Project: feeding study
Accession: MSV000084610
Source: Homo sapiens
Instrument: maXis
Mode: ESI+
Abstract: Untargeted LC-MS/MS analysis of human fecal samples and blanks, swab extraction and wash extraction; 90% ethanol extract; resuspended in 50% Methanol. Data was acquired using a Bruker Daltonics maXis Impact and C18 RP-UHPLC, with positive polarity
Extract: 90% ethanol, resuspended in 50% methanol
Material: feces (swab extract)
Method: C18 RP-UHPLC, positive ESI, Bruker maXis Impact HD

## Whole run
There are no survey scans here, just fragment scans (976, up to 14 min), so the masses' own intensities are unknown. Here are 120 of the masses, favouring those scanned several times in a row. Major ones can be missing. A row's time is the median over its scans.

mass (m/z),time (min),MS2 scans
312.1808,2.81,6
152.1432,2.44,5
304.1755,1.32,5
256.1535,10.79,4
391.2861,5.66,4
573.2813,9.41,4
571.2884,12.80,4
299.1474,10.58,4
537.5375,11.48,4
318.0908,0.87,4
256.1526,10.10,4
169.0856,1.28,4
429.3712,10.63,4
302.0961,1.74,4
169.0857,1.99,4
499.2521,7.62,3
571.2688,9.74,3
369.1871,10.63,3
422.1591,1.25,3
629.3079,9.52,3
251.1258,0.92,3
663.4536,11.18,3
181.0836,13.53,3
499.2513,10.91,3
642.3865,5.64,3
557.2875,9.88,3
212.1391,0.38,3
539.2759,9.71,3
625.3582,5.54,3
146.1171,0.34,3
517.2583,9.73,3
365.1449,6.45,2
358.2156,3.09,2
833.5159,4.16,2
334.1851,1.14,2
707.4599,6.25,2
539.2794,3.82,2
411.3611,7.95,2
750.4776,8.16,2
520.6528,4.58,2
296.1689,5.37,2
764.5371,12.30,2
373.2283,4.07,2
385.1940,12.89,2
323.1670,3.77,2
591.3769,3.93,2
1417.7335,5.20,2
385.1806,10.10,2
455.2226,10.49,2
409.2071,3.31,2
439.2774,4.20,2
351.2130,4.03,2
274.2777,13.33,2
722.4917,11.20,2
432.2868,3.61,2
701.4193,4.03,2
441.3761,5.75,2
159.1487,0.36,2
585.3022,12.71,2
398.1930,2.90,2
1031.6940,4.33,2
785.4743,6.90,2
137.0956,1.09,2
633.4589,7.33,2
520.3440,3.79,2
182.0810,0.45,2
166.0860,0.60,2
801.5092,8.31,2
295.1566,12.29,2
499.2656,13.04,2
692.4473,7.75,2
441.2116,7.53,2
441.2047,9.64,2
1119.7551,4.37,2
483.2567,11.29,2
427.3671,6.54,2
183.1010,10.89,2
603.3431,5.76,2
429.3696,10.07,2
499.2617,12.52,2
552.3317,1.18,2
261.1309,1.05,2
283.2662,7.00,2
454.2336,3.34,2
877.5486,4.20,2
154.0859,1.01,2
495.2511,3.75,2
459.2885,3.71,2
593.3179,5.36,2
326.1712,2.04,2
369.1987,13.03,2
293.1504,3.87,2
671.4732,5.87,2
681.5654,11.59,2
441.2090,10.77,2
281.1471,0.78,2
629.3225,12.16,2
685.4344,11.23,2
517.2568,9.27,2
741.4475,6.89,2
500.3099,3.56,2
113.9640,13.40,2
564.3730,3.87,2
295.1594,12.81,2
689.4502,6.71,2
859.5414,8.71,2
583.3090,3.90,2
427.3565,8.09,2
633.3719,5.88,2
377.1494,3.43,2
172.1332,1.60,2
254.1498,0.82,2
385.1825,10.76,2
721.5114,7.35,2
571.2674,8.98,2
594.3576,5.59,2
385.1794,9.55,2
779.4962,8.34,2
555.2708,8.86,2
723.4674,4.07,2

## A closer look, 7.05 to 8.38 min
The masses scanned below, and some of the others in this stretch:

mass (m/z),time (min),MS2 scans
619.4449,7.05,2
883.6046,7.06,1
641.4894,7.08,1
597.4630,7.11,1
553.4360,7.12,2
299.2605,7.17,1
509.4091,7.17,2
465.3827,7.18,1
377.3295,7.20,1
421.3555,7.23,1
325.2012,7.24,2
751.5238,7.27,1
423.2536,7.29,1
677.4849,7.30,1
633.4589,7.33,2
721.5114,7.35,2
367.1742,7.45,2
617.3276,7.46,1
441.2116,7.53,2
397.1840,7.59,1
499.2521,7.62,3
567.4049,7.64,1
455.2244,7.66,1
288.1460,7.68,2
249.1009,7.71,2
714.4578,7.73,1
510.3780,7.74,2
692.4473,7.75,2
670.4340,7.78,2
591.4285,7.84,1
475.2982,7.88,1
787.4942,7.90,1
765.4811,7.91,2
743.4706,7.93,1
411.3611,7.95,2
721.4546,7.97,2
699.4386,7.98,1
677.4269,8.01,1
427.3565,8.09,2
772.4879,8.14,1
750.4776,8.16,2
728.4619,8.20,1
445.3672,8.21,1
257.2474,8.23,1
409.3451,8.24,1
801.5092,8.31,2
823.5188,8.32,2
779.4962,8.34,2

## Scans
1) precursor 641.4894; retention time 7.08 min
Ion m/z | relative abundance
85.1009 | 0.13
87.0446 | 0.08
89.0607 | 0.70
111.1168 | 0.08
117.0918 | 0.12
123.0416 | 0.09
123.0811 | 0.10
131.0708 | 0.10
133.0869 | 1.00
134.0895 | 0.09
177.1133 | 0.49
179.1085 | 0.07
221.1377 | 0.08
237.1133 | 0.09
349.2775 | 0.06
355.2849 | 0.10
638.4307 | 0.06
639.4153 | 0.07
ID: Fragments with one fitting formula: 117.0918 C6H13O2+, 111.1168 C8H15+, 89.0607 C4H9O2+, 87.0446 C4H7O2+, 85.1009 C6H13+. Often a marker: 89.0607 (polyethylene glycol unit); isomers are possible.

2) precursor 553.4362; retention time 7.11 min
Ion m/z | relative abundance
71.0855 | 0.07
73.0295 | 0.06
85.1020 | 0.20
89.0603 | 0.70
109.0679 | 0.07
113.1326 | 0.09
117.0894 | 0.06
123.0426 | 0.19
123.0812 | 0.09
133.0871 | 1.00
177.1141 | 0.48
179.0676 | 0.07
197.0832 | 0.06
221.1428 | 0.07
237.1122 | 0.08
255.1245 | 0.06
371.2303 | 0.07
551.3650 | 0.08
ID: Fragments with one fitting formula: 113.1326 C8H17+, 89.0603 C4H9O2+, 85.1020 C6H13+, 71.0855 C5H11+. Often a marker: 89.0603 (polyethylene glycol unit); isomers are possible.

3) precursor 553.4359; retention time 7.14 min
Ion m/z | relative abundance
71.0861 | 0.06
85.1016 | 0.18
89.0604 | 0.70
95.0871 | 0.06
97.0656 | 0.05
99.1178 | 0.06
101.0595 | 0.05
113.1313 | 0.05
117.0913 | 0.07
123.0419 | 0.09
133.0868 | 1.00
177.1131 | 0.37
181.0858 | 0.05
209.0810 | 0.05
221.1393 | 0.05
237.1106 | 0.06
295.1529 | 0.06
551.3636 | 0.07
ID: Ion C29H61O9+, likely [M+H]+ of C29H60O9; structure open. Estimated probability 0.93. Class: Organooxygen compounds.
Structure candidates for C29H60O9 [M+H]+, most likely first: CCCCCCCCCCCCCOCCOCCOCCOCCOCCOCCOCCOCCO 28%; something else 72%

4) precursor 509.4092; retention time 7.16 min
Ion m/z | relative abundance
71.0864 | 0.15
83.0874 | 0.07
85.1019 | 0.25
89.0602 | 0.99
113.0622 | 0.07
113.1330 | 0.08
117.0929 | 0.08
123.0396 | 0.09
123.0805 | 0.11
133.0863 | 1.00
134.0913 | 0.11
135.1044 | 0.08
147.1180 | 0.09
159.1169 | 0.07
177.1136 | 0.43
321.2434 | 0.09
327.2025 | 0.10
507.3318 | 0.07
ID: Best ion formula, uncertain: C27H57O8+. Estimated probability 0.51.
Structure candidates for C27H56O8 [M+H]+, most likely first: CCCCCCCCCCCCCOCCOCCOCCOCCOCCOCCOCCO 18%; CC(C)CCCCCCCCCCOCCOCCOCCOCCOCCOCCOCCO 9%; something else 73%

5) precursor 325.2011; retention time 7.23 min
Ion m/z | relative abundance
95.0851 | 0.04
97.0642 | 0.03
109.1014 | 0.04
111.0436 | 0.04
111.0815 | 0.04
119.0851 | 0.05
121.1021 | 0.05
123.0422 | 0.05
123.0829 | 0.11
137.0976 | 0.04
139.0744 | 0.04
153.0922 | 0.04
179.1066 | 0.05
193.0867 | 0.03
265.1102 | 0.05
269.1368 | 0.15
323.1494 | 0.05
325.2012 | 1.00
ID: Best ion formula, uncertain: C18H29O5+. Estimated probability 0.54.
Structure candidates for C18H28O5 [M+H]+, most likely first: Hymeglusin, CC(=CC(=O)O)C=C(C)CC(C)CCCCC1OC(=O)C1CO 10%; CC(=CC(=O)O)C=C(C)C(C)CCCCCC1OC(=O)C1CO 4%; something else 86%

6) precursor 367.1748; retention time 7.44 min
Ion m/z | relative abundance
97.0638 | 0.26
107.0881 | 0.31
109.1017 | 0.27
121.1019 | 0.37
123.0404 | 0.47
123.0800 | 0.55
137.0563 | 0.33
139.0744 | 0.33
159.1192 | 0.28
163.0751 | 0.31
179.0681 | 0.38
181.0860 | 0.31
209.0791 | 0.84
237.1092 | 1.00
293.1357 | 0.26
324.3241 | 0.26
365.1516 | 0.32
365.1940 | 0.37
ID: Best ion formula, uncertain: C19H27O7+. Much of the strong signal is not assigned to this ion.

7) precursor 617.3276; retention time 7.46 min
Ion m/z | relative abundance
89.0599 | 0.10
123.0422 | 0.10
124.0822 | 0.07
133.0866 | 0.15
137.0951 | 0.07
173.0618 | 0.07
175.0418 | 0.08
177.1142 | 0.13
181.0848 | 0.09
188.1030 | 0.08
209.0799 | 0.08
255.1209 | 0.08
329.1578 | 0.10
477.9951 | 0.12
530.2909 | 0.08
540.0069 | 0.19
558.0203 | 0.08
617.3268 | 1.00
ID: Fragments with one fitting formula: 89.0599 C4H9O2+. Often a marker: 89.0599 (polyethylene glycol unit); isomers are possible.

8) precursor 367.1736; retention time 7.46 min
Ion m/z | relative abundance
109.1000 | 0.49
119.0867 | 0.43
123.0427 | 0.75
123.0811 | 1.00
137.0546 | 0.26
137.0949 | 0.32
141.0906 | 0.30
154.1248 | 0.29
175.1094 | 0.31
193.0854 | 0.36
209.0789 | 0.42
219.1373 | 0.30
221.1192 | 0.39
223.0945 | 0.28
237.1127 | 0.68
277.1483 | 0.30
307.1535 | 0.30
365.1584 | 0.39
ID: Best ion formula, uncertain: C19H27O7+. This scan alone may not settle the call. Estimated probability 0.83.

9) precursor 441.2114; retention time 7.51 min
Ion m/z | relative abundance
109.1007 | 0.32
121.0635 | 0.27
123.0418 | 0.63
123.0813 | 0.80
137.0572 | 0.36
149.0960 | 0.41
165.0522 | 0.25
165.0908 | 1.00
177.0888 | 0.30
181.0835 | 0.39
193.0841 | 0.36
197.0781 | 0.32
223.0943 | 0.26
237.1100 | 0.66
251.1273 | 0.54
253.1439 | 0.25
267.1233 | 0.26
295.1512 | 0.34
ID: Neutral losses: C6H10O4 to 295.1512. Fragments with one fitting formula: 109.1007 C8H13+.

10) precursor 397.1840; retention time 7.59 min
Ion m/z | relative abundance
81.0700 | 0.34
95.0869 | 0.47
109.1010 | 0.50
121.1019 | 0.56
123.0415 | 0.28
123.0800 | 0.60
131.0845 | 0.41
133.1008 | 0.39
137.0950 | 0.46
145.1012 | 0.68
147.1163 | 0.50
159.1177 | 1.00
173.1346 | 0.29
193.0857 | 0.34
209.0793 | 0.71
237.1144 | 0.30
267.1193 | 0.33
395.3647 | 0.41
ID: Fragments with one fitting formula: 147.1163 C11H15+, 145.1012 C11H13+, 133.1008 C10H13+, 121.1019 C9H13+, 109.1010 C8H13+.

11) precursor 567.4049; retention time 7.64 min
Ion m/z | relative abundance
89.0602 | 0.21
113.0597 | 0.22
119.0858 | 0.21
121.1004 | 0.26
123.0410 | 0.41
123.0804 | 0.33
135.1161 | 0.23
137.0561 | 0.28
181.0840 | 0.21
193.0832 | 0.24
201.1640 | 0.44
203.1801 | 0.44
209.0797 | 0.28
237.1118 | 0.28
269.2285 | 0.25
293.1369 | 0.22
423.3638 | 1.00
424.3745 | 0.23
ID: Fragment formulas: 423.3638 C30H47O+, 203.1801 C15H23+, 201.1640 C15H21+. Best ion formula, uncertain: C36H55O5+. Estimated probability 0.84.
Structure candidates for C36H56O6 [M+H-H2O]+, most likely first: Bevirimat, C=C(C)C1CCC2(C(=O)O)CCC3(C)C(CCC4C5(C)CCC(OC(=O)CC(C)(C)C(=O)O)C(C)(C)C5CCC43C)C12 11%; C=C(C)C1CCC2(COC(=O)CCC(=O)O)CCC3(C)C(CCC4C5(C)CCC(OC(C)=O)C(C)(C)C5CCC43C)C12 3%; something else 86%

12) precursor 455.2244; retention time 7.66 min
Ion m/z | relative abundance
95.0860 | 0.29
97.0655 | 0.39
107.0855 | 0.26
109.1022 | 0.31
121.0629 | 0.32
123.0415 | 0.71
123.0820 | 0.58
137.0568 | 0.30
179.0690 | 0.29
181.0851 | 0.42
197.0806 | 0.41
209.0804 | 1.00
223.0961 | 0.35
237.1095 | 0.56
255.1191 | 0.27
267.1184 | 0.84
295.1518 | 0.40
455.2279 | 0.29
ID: Best ion formula, uncertain: C21H36NaO9+. This scan alone may not settle the call. Estimated probability 0.72.

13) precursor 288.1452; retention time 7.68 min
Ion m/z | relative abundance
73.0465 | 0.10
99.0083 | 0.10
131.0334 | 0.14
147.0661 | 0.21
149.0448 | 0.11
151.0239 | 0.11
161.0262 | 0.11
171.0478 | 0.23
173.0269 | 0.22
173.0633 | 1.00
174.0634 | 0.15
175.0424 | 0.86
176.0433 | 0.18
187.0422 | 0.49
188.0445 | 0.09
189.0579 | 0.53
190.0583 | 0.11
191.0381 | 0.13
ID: Fragments with one fitting formula: 99.0083 C4H3O3+.

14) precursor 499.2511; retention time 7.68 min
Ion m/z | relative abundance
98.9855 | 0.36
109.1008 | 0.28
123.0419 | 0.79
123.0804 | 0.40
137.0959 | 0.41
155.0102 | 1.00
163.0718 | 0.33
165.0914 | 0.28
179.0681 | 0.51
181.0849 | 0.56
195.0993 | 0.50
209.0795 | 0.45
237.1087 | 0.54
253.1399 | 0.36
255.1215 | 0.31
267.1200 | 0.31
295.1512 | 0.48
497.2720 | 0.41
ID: Fragments with one fitting formula: 109.1008 C8H13+.

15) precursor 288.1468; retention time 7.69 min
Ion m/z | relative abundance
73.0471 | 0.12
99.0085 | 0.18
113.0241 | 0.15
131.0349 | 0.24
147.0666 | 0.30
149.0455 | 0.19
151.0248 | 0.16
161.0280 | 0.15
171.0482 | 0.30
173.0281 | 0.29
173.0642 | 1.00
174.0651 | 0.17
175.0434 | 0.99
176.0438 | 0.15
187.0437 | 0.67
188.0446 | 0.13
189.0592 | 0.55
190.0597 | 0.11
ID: Fragments with one fitting formula: 113.0241 C5H5O3+, 99.0085 C4H3O3+.

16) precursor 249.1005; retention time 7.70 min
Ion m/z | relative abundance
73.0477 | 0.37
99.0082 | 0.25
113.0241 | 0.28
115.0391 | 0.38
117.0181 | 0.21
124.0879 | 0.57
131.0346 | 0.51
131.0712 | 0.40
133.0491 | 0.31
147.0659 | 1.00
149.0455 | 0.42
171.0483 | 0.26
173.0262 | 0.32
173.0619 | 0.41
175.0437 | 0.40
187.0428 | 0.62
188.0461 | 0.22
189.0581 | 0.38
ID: Formula candidates: C8H17N4O3S+, score 0.10. Fragments with one fitting formula: 115.0391 C5H7O3+, 113.0241 C5H5O3+, 99.0082 C4H3O3+.

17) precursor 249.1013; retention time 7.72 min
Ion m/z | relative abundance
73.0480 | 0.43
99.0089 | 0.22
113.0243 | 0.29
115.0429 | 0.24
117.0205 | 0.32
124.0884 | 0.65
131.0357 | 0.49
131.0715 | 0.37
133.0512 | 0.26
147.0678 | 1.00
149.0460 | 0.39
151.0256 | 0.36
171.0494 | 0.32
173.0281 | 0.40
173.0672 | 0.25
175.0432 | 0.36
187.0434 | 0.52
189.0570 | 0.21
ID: Fragments with one fitting formula: 113.0243 C5H5O3+.

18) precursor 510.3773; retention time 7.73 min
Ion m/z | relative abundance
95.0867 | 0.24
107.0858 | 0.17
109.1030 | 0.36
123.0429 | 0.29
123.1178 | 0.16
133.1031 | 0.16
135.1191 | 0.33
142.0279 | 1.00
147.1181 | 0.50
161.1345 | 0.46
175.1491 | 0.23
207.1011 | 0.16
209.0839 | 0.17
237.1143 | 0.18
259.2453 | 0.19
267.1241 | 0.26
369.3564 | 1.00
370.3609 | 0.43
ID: Best ion formula, uncertain: C29H52NO6+. This scan alone may not settle the call. Estimated probability 0.78.

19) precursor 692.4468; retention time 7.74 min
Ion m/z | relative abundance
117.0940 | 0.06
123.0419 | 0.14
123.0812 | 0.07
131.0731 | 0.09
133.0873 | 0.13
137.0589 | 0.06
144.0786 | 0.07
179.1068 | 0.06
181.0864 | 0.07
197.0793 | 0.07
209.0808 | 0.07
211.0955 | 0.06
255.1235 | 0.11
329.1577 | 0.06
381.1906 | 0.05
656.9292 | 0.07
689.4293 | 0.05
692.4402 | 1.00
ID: Unknown.

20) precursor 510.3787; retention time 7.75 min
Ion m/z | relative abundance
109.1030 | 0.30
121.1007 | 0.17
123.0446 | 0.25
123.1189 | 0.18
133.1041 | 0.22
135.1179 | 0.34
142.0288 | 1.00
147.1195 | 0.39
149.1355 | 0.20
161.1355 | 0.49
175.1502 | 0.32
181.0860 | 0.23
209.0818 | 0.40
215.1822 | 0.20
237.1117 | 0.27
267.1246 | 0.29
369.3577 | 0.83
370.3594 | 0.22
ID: Best ion formula, uncertain: C29H52NO6+.

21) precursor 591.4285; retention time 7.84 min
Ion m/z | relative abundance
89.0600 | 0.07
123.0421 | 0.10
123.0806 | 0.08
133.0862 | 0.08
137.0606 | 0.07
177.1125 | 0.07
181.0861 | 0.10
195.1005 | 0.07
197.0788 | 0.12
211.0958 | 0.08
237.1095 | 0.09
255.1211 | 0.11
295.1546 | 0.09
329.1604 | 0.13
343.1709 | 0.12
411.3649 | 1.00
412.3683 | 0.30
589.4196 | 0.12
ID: Best ion formula, uncertain: C35H59O7+. This scan alone may not settle the call.

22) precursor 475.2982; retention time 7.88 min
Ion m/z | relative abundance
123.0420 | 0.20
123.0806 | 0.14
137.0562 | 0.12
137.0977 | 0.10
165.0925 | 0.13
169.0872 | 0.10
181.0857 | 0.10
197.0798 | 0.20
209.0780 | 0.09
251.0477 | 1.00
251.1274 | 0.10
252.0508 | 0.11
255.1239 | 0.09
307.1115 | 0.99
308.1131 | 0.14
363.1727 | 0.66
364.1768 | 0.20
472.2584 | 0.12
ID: Best ion formula, uncertain: C28H44O4P+. This scan alone may not settle the call.

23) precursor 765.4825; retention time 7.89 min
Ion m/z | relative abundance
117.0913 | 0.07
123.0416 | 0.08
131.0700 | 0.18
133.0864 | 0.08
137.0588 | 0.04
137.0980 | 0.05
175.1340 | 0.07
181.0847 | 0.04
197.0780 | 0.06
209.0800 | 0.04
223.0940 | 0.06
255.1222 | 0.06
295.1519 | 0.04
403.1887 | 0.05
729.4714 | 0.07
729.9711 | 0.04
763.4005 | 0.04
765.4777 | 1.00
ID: Fragments with one fitting formula: 133.0864 C6H13O3+, 117.0913 C6H13O2+. Often a marker: 133.0864 (polyethylene glycol unit); isomers are possible.

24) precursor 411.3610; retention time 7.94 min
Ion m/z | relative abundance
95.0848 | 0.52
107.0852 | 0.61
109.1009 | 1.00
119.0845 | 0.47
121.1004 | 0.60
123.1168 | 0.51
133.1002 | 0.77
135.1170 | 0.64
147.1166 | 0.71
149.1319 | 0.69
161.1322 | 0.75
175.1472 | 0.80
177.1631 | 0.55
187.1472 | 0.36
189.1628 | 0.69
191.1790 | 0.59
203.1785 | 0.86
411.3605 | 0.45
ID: Assigned product ions: 203.1785 C15H23+, 109.1009 C8H13+. Ion C29H47O+, likely [M+H]+ of C29H46O; structure open. Estimated probability 0.83. Class: Prenol lipids.
Structure candidates for C29H46O [M+H]+, most likely first: CC1(C)CCC2CCC3(C)C(=CCC4C5(C)CCC(=O)C(C)(C)C5CCC43C)C2C1 29%; CC1CCC2(C)CCC3(C)C(=CCC4C5(C)CCC(=O)C(C)C5CCC43C)C2C1C 3%; something else 68%

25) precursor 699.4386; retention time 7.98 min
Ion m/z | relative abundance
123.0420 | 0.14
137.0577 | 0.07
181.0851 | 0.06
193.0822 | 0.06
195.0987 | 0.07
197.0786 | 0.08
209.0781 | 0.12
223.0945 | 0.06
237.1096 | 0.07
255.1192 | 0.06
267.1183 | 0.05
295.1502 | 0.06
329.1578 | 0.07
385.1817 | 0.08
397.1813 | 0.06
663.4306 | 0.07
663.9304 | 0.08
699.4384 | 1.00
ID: Unknown.

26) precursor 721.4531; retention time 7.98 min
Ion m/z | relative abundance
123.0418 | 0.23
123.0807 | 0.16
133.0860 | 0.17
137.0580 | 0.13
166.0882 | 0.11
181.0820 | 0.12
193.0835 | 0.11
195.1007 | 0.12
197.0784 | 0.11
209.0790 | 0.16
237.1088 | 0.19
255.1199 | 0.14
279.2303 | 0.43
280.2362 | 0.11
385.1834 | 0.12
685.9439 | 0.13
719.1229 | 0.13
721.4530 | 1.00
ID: Unassigned.

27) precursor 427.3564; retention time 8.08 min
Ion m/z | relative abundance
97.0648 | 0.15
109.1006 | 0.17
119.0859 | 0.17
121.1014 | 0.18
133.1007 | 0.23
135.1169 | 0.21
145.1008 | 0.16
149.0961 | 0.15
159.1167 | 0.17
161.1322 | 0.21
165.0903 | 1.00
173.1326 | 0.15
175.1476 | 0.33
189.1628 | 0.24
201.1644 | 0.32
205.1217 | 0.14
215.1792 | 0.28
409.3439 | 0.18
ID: The ion is C29H47O2+. Estimated probability 1.00.

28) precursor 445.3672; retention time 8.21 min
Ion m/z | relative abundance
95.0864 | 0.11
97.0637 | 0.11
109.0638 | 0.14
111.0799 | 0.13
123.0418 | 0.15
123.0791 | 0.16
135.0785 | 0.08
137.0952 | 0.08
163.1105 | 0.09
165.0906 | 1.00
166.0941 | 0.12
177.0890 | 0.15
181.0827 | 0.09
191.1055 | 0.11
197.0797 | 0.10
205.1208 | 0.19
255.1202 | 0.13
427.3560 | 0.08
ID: Fragment formulas: 205.1208 C13H17O2+, 165.0906 C10H13O2+, 111.0799 C7H11O+, 109.0638 C7H9O+. Ion C29H49O3+, likely [M+H]+ of C29H48O3; structure open. Estimated probability 0.82. Class: Prenol lipids.
Structure candidates for C29H48O3 [M+H]+, most likely first: C=C(C)CCCC(C)CCCC(C)CCCC(C)(O)CCC1=C(C)C(=O)C(C)=C(C)C1=O 7%; Cc1c(C)c2c(c(C=O)c1O)CCC(C)(CCCC(C)CCCC(C)CCCC(C)C)O2 7%; Cc1c(C)c2c(c(C)c1O)CCC(C)(CCCC(C)CCCC(C)CCCC(C)C=O)O2 (in silico) 5%; Cc1c(C)c2c(c(C)c1O)CCC(C)(CCCC(C)CCCC(C)CCCC1(C)CO1)O2 (in silico) 5%; something else 76%

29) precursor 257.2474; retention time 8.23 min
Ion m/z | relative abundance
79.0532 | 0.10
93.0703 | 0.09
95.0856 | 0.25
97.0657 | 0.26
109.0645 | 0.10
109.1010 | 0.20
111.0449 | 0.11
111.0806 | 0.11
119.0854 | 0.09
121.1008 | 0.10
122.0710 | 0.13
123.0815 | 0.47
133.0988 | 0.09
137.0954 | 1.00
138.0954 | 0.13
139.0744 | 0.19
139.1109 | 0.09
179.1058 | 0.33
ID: Assigned ions: 109.1010 C8H13+, 97.0657 C6H9O+, 95.0856 C7H11+. Ion C16H33O2+, likely [M+H]+ of C16H32O2; structure open.

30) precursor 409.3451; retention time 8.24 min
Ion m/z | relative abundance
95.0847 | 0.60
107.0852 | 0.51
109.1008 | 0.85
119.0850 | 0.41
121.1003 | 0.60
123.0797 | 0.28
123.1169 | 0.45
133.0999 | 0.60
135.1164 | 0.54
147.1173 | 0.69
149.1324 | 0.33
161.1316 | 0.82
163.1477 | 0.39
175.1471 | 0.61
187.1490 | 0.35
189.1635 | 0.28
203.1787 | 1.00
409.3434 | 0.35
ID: The ion is C29H45O+. This scan alone may not settle the call. Estimated probability 0.92.
Structure candidates for C29H44O [M+H]+, most likely first: 24-Norursa-3,12-dien-11-one, CC1=CCCC2(C)C1CCC1(C)C2C(=O)C=C2C3C(C)C(C)CCC3(C)CCC21C 14%; CC1(C)CCC2=C(C1)C1=CCC3C4(C)CCC(=O)C(C)(C)C4CCC3(C)C1(C)CC2 (in silico) 3%; something else 83%

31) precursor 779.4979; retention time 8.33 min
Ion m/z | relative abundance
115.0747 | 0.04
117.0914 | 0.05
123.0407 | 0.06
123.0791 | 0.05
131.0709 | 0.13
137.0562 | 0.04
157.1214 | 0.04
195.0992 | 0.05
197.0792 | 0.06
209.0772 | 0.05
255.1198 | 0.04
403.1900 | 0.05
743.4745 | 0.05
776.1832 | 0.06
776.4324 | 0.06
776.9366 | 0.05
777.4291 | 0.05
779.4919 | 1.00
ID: Neutral losses: 2 H2O to 743.4745. Fragments with one fitting formula: 117.0914 C6H13O2+.

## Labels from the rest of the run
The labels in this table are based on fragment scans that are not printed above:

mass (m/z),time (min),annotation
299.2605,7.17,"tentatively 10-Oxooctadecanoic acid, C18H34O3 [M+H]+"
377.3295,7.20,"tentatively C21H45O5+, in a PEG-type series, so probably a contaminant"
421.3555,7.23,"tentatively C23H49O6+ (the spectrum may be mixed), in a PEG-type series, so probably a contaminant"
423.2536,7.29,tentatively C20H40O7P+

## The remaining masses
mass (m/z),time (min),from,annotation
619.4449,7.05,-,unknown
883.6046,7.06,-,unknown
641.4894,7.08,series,"likely a PEG-type polymer or detergent, in a series 44.026 Da apart in neutral mass"
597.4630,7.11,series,"likely a PEG-type polymer or detergent, in a series 44.026 Da apart in neutral mass"
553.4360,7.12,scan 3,"probably C29H60O9 [M+H]+, in a PEG-type series, so probably a contaminant"
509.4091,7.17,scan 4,"tentatively C27H57O8+, in a PEG-type series, so probably a contaminant"
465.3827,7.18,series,"likely a PEG-type polymer or detergent, in a series 44.026 Da apart in neutral mass"
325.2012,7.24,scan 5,tentatively C18H29O5+
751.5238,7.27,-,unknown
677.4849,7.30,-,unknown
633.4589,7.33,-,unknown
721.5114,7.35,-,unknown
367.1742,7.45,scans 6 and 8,tentatively C19H27O7+ (the spectrum may be mixed)
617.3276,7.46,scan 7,unknown
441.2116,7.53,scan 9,unknown
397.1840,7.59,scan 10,unknown
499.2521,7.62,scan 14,unknown
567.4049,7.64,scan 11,tentatively C36H55O5+
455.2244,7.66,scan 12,tentatively C21H36NaO9+
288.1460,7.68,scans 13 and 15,unknown
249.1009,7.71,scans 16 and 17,unknown
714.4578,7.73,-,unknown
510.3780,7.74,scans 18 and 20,tentatively C29H52NO6+
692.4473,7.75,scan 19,unknown
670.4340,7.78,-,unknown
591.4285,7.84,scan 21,tentatively C35H59O7+
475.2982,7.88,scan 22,tentatively C28H44O4P+
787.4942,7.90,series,"likely a PEG-type polymer or detergent, in a series 44.026 Da apart in neutral mass"
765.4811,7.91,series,"likely a PEG-type polymer or detergent, in a series 44.026 Da apart in neutral mass"
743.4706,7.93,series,"likely a PEG-type polymer or detergent, in a series 44.026 Da apart in neutral mass"
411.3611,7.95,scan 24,probably C29H46O [M+H]+
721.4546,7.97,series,"likely a PEG-type polymer or detergent, in a series 44.026 Da apart in neutral mass"
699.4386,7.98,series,"likely a PEG-type polymer or detergent, in a series 44.026 Da apart in neutral mass"
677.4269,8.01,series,"likely a PEG-type polymer or detergent, in a series 44.026 Da apart in neutral mass"
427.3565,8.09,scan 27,C29H47O2+
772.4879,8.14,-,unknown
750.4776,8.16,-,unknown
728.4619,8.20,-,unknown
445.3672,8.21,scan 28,probably C29H48O3 [M+H]+
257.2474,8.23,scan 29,probably C16H32O2 [M+H]+
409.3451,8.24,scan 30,probably C29H45O+
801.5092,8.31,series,"likely a PEG-type polymer or detergent, in a series 44.026 Da apart in neutral mass"
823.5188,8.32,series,"likely a PEG-type polymer or detergent, in a series 44.026 Da apart in neutral mass"
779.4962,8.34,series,"likely a PEG-type polymer or detergent, in a series 44.026 Da apart in neutral mass"